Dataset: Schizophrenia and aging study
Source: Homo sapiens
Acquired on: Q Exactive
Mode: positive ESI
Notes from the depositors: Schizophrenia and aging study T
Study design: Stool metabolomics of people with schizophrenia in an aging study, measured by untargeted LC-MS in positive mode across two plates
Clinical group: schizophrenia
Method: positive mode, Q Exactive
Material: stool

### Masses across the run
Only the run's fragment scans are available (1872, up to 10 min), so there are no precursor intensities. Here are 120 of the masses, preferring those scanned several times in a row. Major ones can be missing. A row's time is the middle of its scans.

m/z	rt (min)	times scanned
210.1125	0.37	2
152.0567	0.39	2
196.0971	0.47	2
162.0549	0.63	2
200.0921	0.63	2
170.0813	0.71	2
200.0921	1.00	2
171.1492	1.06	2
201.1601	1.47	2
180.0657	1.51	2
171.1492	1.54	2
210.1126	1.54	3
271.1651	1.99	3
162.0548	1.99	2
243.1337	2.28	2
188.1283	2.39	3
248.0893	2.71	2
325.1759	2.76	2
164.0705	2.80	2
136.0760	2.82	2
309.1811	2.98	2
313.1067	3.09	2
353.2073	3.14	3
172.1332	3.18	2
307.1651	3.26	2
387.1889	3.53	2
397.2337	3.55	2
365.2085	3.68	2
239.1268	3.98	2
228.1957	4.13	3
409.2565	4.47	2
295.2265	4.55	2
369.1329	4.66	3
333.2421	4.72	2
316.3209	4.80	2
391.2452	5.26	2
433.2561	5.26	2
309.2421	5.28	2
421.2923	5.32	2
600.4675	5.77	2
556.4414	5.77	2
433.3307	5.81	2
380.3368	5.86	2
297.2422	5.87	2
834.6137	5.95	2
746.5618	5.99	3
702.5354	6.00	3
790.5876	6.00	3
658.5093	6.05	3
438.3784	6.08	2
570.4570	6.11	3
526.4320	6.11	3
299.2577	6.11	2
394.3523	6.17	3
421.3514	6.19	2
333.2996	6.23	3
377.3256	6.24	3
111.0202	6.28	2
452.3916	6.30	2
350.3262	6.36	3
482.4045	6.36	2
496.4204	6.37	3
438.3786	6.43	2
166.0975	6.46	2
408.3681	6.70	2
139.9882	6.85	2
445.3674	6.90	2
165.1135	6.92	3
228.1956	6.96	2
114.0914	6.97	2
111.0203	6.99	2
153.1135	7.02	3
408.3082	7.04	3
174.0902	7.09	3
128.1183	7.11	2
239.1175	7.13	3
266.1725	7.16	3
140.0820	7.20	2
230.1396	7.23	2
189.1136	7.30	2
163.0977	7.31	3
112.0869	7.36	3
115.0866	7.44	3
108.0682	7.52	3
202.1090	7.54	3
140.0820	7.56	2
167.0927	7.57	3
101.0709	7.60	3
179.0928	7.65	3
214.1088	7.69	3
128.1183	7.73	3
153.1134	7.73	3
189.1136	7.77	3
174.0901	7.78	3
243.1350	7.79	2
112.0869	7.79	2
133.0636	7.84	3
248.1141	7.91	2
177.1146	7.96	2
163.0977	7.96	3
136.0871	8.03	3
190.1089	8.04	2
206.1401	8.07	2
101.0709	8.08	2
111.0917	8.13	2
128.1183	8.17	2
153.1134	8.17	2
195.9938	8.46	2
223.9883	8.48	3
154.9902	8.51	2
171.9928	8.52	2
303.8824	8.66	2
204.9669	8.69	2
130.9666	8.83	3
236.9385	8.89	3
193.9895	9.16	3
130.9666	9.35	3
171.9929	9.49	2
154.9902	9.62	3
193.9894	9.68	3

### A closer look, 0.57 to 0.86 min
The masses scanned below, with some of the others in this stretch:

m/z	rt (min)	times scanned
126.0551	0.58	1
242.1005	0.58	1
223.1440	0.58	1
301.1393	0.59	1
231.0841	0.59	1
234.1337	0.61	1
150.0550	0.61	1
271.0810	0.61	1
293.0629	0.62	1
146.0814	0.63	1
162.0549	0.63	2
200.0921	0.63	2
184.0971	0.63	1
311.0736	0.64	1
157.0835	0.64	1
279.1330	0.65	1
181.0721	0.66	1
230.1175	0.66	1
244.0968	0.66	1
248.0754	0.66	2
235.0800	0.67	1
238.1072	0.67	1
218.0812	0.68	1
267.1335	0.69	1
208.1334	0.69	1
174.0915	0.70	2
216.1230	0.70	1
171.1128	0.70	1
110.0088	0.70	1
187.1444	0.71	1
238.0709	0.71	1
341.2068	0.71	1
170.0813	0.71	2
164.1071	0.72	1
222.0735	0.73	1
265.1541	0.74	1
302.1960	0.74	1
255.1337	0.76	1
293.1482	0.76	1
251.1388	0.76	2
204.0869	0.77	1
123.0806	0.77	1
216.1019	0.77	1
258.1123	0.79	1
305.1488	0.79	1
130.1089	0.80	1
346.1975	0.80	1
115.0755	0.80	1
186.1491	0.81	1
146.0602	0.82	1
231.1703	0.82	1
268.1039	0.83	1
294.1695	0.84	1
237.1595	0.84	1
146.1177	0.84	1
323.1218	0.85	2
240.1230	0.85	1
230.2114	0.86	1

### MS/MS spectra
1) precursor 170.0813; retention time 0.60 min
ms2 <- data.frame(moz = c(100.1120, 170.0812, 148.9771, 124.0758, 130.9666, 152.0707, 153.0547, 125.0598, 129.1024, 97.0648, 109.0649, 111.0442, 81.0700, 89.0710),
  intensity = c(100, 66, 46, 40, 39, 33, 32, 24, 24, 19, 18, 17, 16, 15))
Best ion formula, uncertain: C8H12NO3+.
Peaks: m/z 81.0700 C6H9+ (C2H3NO3 lost) | m/z 97.0648 C6H9O+ (C2H3NO2 lost) | m/z 109.0649 C7H9O+ (CH3NO2 lost) | m/z 111.0442 C6H7O2+ (C2H5NO lost) | m/z 124.0758 C7H10NO+ (CH2O2 lost) | m/z 125.0598 C7H9O2+ (CH3NO lost) | m/z 152.0707 C8H10NO2+ (H2O lost) | m/z 153.0547 C8H9O3+ (NH3 lost) | m/z 170.0812 C8H12NO3+ (precursor)

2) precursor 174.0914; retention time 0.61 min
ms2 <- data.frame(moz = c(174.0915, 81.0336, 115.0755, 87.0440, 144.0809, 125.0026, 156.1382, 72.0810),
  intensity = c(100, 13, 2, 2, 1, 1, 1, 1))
Ion formula C11H12NO+; adduct and structure open.
Peaks: m/z 81.0336 C5H5O+ (C6H7N lost) | m/z 144.0809 C10H10N+ (CH2O lost) | m/z 174.0915 C11H12NO+ (precursor)

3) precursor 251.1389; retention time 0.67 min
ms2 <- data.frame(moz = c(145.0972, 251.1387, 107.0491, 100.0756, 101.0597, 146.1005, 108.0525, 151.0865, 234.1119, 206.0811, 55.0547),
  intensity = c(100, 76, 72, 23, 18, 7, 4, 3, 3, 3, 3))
Ion formula C13H19N2O3+; adduct and structure open.
Peaks: m/z 100.0756 C5H10NO+ | m/z 101.0597 C5H9O2+ | m/z 107.0491 C7H7O+ | m/z 145.0972 C6H13N2O2+ | m/z 251.1387 C13H19N2O3+ (precursor)

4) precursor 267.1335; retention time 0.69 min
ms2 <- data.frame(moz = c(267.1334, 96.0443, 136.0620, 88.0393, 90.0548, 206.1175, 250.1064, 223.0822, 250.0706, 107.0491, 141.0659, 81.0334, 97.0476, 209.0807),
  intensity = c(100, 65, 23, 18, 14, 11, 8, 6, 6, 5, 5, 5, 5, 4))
C13H19N2O4+; most likely C13H18N2O4 as [M+H]+. No structure assigned. This scan alone may not settle the call.
Possible structures for C13H18N2O4 [M+H]+ (probability): 2-(4-aminobutanoylamino)-3-(4-hydroxyphenyl)propanoic acid, NCCCC(=O)NC(Cc1ccc(O)cc1)C(=O)O 33% | CC(CC(N)=O)NC(Cc1ccc(O)cc1)C(=O)O 11% | none of these 56%
Peaks: m/z 81.0334 C5H5O+ | m/z 88.0393 C3H6NO2+ | m/z 90.0548 C3H8NO2+ | m/z 96.0443 C5H6NO+ | m/z 107.0491 C7H7O+ | m/z 141.0659 C6H9N2O2+ | m/z 206.1175 C12H16NO2+ (CH3NO2 lost) | m/z 209.0807 C11H13O4+ (C2H6N2 lost) | m/z 267.1334 C13H19N2O4+ (precursor)

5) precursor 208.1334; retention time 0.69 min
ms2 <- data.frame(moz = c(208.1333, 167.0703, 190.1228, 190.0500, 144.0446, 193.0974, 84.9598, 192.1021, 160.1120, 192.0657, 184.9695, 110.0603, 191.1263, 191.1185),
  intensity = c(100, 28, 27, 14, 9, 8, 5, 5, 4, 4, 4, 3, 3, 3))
Best ion formula, uncertain: C12H18NO2+. This scan alone may not settle the call.

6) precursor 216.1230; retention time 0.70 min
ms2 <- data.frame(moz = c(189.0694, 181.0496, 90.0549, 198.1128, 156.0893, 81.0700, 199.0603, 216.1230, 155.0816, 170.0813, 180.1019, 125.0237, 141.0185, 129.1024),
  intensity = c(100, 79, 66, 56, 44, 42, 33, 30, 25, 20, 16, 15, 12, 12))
Ion formula C10H18NO4+; adduct and structure open. This scan alone may not settle the call. Much of the strong signal is not assigned to this ion.

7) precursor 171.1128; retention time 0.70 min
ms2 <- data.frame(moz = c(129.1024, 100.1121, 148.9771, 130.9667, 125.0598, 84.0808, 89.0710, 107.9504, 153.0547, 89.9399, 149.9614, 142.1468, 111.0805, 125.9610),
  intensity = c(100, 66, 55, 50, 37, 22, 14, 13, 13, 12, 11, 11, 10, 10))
C8H15N2O2+; most likely C8H14N2O2 as [M+H]+. No structure assigned.
Peaks: m/z 84.0808 C5H10N+ (C3H5NO2 lost) | m/z 89.0710 C3H9N2O+ (C5H6O lost) | m/z 100.1121 C6H14N+ (C2HNO2 lost) | m/z 111.0805 C7H11O+ (CH4N2O lost) | m/z 125.0598 C7H9O2+ (CH6N2 lost) | m/z 129.1024 C6H13N2O+ (C2H2O lost)

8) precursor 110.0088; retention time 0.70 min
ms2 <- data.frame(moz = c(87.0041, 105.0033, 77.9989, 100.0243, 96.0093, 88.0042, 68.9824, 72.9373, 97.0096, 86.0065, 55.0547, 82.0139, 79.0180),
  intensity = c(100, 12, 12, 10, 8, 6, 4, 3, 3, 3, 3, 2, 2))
Probably not a sample metabolite as such: magnesium adduct ion, MgC3H4NO2+.

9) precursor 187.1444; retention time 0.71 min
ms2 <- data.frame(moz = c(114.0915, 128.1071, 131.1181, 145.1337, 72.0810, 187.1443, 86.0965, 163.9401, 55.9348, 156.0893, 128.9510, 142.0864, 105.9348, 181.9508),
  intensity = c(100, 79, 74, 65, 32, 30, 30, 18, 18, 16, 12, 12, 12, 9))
C9H19N2O2+; most likely C9H18N2O2 as [M+H]+. No structure assigned. Likely class: Carboxylic acids and derivatives. This scan alone may not settle the call.
Possible structures for C9H18N2O2 [M+H]+ (probability): N-(4-acetamidobutyl)propanamide, CCC(=O)NCCCCNC(C)=O (in silico) 17% | none of these 83%
Peaks: m/z 72.0810 C4H10N+ | m/z 86.0965 C5H12N+ | m/z 114.0915 C6H12NO+ (C3H7NO lost) | m/z 128.1071 C7H14NO+ (C2H5NO lost) | m/z 131.1181 C6H15N2O+ (C3H4O lost) | m/z 142.0864 C7H12NO2+ (C2H7N lost) | m/z 145.1337 C7H17N2O+ (C2H2O lost) | m/z 187.1443 C9H19N2O2+ (precursor)

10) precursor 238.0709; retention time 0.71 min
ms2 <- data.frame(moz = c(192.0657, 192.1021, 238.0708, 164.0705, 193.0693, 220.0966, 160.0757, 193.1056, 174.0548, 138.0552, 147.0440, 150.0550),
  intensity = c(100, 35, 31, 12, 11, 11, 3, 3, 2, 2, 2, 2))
C11H12NO5+; most likely C11H11NO5 as [M+H]+. No structure assigned.
Peaks: m/z 164.0705 C9H10NO2+ (C2H2O3 lost) | m/z 192.0657 C10H10NO3+ (CH2O2 lost) | m/z 238.0708 C11H12NO5+ (precursor)

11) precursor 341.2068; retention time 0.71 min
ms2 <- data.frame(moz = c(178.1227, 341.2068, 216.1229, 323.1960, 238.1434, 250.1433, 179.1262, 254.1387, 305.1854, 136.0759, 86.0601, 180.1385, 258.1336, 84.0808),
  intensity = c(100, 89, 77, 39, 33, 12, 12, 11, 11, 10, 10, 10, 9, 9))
C17H29N2O5+; most likely C17H28N2O5 as [M+H]+. No structure assigned.
Peaks: m/z 84.0808 C5H10N+ | m/z 86.0601 C4H8NO+ | m/z 136.0759 C8H10NO+ | m/z 178.1227 C11H16NO+ | m/z 180.1385 C11H18NO+ | m/z 216.1229 C10H18NO4+ | m/z 238.1434 C13H20NO3+ | m/z 250.1433 C14H20NO3+ (C3H9NO2 lost) | m/z 254.1387 C13H20NO4+ (C4H9NO lost) | m/z 258.1336 C12H20NO5+ (C5H9N lost) | m/z 305.1854 C17H25N2O3+ (2 H2O lost) | m/z 323.1960 C17H27N2O4+ (H2O lost) | m/z 341.2068 C17H29N2O5+ (precursor)

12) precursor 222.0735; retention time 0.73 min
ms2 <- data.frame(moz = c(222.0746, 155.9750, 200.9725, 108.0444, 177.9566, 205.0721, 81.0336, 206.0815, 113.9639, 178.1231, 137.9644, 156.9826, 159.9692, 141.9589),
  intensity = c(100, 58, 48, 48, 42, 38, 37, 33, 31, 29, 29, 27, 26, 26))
Best ion formula, uncertain: C9H13NNaO4+. Another ion of the same compound would help confirm this.

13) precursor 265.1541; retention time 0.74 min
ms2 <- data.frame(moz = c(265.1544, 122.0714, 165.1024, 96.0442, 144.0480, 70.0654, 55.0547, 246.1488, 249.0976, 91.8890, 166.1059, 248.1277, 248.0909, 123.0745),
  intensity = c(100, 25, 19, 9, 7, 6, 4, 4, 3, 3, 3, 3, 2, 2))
Ion formula C14H21N2O3+; adduct and structure open. This scan alone may not settle the call.

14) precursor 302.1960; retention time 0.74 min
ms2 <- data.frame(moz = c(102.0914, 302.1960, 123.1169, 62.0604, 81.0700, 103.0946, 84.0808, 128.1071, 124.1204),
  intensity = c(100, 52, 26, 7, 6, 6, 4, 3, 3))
Tentatively CC1(C)CC(OC(=O)CCC(=O)O)CC(C)(C)N1CCO (C15H27NO5, [M+H]+).
Possible structures for C15H27NO5 [M+H]+ (probability): CC1(C)CC(OC(=O)CCC(=O)O)CC(C)(C)N1CCO 66% | CC1(C)CC(O)CC(C)(C)N1CCOC(=O)CCC(=O)O 5% | CCON1C(C)(C)CC(OC(=O)CCC(=O)O)CC1(C)C 4% | CC(O)N1C(C)(C)CC(OC(=O)CCC(=O)O)CC1(C)C 3% | none of these 22%
Peaks: m/z 62.0604 C2H8NO+ | m/z 81.0700 C6H9+ | m/z 102.0914 C5H12NO+ | m/z 123.1169 C9H15+ | m/z 302.1960 C15H28NO5+ (precursor)

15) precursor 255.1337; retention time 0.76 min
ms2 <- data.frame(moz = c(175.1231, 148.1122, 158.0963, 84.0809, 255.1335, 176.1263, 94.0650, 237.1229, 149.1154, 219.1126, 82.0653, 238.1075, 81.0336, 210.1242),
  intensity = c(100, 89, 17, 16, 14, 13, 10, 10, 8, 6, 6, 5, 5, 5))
Tentatively pyrraline, NC(CCCCn1c(C=O)ccc1CO)C(=O)O (C12H18N2O4, [M+H]+). Likely class: Carboxylic acids and derivatives.
Possible structures for C12H18N2O4 [M+H]+ (probability): pyrraline, NC(CCCCn1c(C=O)ccc1CO)C(=O)O 68% | NC(CCCCc1cc(CO)[nH]c1C=O)C(=O)O 4% | none of these 28%
Peaks: m/z 81.0336 C5H5O+ | m/z 82.0653 C5H8N+ | m/z 84.0809 C5H10N+ | m/z 94.0650 C6H8N+ | m/z 148.1122 C10H14N+ | m/z 158.0963 C11H12N+ | m/z 175.1231 C11H15N2+ (CH4O4 lost) | m/z 219.1126 C12H15N2O2+ (2 H2O lost) | m/z 237.1229 C12H17N2O3+ (H2O lost) | m/z 238.1075 C12H16NO4+ (NH3 lost) | m/z 255.1335 C12H19N2O4+ (precursor)

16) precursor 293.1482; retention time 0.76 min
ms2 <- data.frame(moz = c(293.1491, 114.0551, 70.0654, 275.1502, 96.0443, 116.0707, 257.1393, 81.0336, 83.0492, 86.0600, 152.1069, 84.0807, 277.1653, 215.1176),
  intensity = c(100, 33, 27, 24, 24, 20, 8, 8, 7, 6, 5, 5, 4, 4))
Fragments with one fitting formula: 152.1069 C9H14NO+, 116.0707 C5H10NO2+, 114.0551 C5H8NO2+, 96.0443 C5H6NO+, 86.0600 C4H8NO+, 84.0807 C5H10N+, 83.0492 C5H7O+, 81.0336 C5H5O+, 70.0654 C4H8N+. No formula scored well. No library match.

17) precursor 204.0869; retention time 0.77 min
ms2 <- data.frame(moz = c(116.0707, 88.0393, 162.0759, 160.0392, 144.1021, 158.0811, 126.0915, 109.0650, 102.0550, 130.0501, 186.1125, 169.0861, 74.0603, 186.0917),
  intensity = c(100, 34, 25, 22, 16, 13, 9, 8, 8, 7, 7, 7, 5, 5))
Ion formula C8H14NO5+; adduct and structure open. Likely class: Carboxylic acids and derivatives.
Peaks: m/z 74.0603 C3H8NO+ | m/z 88.0393 C3H6NO2+ | m/z 102.0550 C4H8NO2+ | m/z 109.0650 C7H9O+ (CH5NO4 lost) | m/z 116.0707 C5H10NO2+ (C3H4O3 lost) | m/z 126.0915 C7H12NO+ (CH2O4 lost) | m/z 130.0501 C5H8NO3+ (C3H6O2 lost) | m/z 158.0811 C7H12NO3+ (CH2O2 lost) | m/z 162.0759 C6H12NO4+ (C2H2O lost)

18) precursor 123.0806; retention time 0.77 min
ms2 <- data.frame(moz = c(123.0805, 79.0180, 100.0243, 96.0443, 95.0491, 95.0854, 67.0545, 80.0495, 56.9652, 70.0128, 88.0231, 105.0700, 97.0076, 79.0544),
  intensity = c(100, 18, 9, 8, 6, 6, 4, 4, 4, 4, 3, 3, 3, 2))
C8H11O+; most likely C8H10O as [M+H]+. No structure assigned.
Possible structures for C8H10O [M+H]+ (probability): 1-Phenylethanol, CC(O)c1ccccc1 12% | 2-Phenylethanol, OCCc1ccccc1 5% | 2-Methylbenzyl alcohol, Cc1ccccc1CO 5% | none of these 78%
Peaks: m/z 67.0545 C5H7+ (C3H4O lost) | m/z 79.0180 C5H3O+ (C3H8 lost) | m/z 79.0544 C6H7+ (C2H4O lost) | m/z 95.0491 C6H7O+ (C2H4 lost) | m/z 95.0854 C7H11+ (CO lost) | m/z 105.0700 C8H9+ (H2O lost) | m/z 123.0805 C8H11O+ (precursor)

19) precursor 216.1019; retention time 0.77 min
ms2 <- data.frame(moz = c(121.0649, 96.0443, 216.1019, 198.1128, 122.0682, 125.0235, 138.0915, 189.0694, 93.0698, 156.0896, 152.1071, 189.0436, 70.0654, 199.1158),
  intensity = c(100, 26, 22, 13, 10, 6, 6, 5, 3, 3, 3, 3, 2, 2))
Best ion formula, uncertain: C13H14NO2+.
Peaks: m/z 96.0443 C5H6NO+ | m/z 121.0649 C8H9O+ (C5H5NO lost) | m/z 216.1019 C13H14NO2+ (precursor)

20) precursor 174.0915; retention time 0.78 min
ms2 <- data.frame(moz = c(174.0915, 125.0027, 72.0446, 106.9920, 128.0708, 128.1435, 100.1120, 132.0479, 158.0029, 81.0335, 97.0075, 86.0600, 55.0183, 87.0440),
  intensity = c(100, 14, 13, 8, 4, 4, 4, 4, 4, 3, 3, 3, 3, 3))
Best ion formula, uncertain: C11H12NO+. This scan alone may not settle the call.

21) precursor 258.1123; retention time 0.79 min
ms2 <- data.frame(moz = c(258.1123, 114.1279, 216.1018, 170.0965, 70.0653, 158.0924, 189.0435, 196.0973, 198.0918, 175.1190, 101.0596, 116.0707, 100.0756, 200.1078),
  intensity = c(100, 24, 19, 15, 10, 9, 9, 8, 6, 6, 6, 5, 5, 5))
Best ion formula, uncertain: C15H16NO3+.

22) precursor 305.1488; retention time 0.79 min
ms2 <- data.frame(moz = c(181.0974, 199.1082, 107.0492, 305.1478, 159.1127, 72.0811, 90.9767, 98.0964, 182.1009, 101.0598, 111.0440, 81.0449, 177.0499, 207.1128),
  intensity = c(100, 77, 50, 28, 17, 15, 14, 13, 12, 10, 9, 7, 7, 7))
Fragments with one fitting formula: 159.1127 C7H15N2O2+, 111.0440 C6H7O2+, 107.0492 C7H7O+, 101.0598 C5H9O2+, 98.0964 C6H12N+, 81.0449 C4H5N2+, 72.0811 C4H10N+. Formula candidates: C16H21N2O4+, score 0.20. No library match.

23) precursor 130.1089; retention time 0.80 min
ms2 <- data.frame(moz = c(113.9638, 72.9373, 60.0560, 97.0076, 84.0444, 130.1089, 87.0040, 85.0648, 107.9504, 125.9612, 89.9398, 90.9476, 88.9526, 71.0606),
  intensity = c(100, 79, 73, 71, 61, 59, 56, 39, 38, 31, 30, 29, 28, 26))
C4H12N5+; most likely C4H11N5 as [M+H]+. No structure assigned. Much of the strong signal is not assigned to this ion.

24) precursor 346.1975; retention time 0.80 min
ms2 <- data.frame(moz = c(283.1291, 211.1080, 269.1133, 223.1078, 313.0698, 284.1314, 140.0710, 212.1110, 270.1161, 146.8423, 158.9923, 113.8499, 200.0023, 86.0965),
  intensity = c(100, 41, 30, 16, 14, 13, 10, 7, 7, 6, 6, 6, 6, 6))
C15H28N3O6+; most likely C15H27N3O6 as [M+H]+. No structure assigned. This scan alone may not settle the call.
Possible structures for C15H27N3O6 [M+H]+ (probability): Val-Leu-Asp, CC(C)CC(NC(=O)C(N)C(C)C)C(=O)NC(CC(=O)O)C(=O)O 8% | Val-Ile-Asp, CCC(C)C(NC(=O)C(N)C(C)C)C(=O)NC(CC(=O)O)C(=O)O 4% | none of these 88%
Peaks: m/z 86.0965 C5H12N+ | m/z 140.0710 C7H10NO2+ | m/z 158.9923 C5H3O6+ | m/z 211.1080 C10H15N2O3+ | m/z 269.1133 C12H17N2O5+ | m/z 283.1291 C13H19N2O5+

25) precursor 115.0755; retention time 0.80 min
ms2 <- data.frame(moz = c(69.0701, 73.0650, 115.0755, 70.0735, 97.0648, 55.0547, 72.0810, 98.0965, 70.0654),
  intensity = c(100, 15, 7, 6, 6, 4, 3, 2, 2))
C6H11O2+; most likely C6H10O2 as [M+H]+. No structure assigned. Likely class: Lactones.
Possible structures for C6H10O2 [M+H]+ (probability): Caprolactone, O=C1CCCCCO1 22% | 5-Hexanolide, CC1CCCC(=O)O1 5% | Gamma-Caprolactone, CCC1CCC(=O)O1 4% | none of these 69%
Peaks: m/z 69.0701 C5H9+ (CH2O2 lost) | m/z 73.0650 C4H9O+ (C2H2O lost) | m/z 97.0648 C6H9O+ (H2O lost) | m/z 115.0755 C6H11O2+ (precursor)

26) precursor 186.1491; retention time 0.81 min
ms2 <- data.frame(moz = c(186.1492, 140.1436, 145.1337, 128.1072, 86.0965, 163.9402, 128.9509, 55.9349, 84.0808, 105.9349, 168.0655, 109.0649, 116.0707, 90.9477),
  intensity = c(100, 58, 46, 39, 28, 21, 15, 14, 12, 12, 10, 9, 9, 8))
C10H20NO2+; most likely C10H19NO2 as [M+H]+. No structure assigned.
Peaks: m/z 84.0808 C5H10N+ | m/z 86.0965 C5H12N+ | m/z 109.0649 C7H9O+ | m/z 116.0707 C5H10NO2+ (C5H10 lost) | m/z 128.1072 C7H14NO+ (C3H6O lost) | m/z 140.1436 C9H18N+ (CH2O2 lost) | m/z 186.1492 C10H20NO2+ (precursor)

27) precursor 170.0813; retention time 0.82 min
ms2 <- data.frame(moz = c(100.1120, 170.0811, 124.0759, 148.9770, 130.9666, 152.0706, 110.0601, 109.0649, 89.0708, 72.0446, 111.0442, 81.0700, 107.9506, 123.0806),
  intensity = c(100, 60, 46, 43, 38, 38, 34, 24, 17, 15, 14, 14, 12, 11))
C8H12NO3+; most likely C8H11NO3 as [M+H]+. No structure assigned.

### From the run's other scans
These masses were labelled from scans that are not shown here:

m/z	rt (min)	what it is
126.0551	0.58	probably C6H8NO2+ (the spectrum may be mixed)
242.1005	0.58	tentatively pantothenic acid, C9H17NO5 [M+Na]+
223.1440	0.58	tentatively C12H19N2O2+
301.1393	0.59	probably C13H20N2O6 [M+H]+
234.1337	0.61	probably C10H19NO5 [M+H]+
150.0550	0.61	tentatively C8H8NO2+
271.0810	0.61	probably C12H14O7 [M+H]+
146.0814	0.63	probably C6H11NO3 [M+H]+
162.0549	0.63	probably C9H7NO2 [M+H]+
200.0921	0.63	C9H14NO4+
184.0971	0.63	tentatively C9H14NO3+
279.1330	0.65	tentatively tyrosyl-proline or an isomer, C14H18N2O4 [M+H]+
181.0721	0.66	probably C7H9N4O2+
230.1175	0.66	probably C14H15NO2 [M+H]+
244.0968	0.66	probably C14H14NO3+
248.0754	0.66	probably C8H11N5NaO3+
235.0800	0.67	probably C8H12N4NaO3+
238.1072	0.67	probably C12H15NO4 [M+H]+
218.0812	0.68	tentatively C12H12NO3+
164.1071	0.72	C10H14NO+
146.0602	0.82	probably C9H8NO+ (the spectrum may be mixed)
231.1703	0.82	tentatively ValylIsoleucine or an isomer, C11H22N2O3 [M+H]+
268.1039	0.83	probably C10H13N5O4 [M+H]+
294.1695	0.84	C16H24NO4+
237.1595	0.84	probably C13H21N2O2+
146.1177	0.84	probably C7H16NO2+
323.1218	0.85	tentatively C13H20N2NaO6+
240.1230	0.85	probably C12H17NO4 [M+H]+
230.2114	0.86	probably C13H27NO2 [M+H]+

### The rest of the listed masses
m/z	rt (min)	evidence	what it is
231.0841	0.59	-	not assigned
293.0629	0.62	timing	probably [M+Na]+ of the molecule that gives 271.0810 (C12H14O7)
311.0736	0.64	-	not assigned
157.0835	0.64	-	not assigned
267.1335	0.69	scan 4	probably C13H18N2O4 [M+H]+
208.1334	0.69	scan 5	tentatively C12H18NO2+
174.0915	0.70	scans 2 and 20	C11H12NO+
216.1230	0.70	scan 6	probably C10H18NO4+ (the spectrum may be mixed)
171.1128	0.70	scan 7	probably C8H14N2O2 [M+H]+
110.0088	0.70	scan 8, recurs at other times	probably a magnesium adduct ion (perhaps background, or a peak's tail)
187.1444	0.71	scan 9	probably C9H18N2O2 [M+H]+
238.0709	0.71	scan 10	probably C11H11NO5 [M+H]+
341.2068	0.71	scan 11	probably C17H28N2O5 [M+H]+
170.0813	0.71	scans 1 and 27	probably C8H11NO3 [M+H]+
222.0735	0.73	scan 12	tentatively C9H13NNaO4+
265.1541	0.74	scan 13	probably C14H21N2O3+
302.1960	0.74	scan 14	tentatively CC1(C)CC(OC(=O)CCC(=O)O)CC(C)(C)N1CCO, C15H27NO5 [M+H]+, usually a lab contaminant
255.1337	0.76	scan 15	tentatively pyrraline, C12H18N2O4 [M+H]+
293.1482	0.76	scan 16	not assigned
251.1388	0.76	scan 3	C13H19N2O3+
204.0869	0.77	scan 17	C8H14NO5+
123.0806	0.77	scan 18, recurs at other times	probably C8H10O [M+H]+ (perhaps background, or a peak's tail)
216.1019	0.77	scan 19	tentatively C13H14NO2+
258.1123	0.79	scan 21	tentatively C15H16NO3+
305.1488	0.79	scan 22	not assigned
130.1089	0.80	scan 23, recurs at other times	probably C4H11N5 [M+H]+ (the spectrum may be mixed) (perhaps background, or a peak's tail)
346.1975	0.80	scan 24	probably C15H27N3O6 [M+H]+
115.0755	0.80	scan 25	probably C6H10O2 [M+H]+
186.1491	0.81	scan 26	probably C10H19NO2 [M+H]+

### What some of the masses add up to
- At 0.61 min, 2 masses probably come from one molecule, C12H14O7: 271.0810 [M+H]+ and 293.0629 [M+Na]+.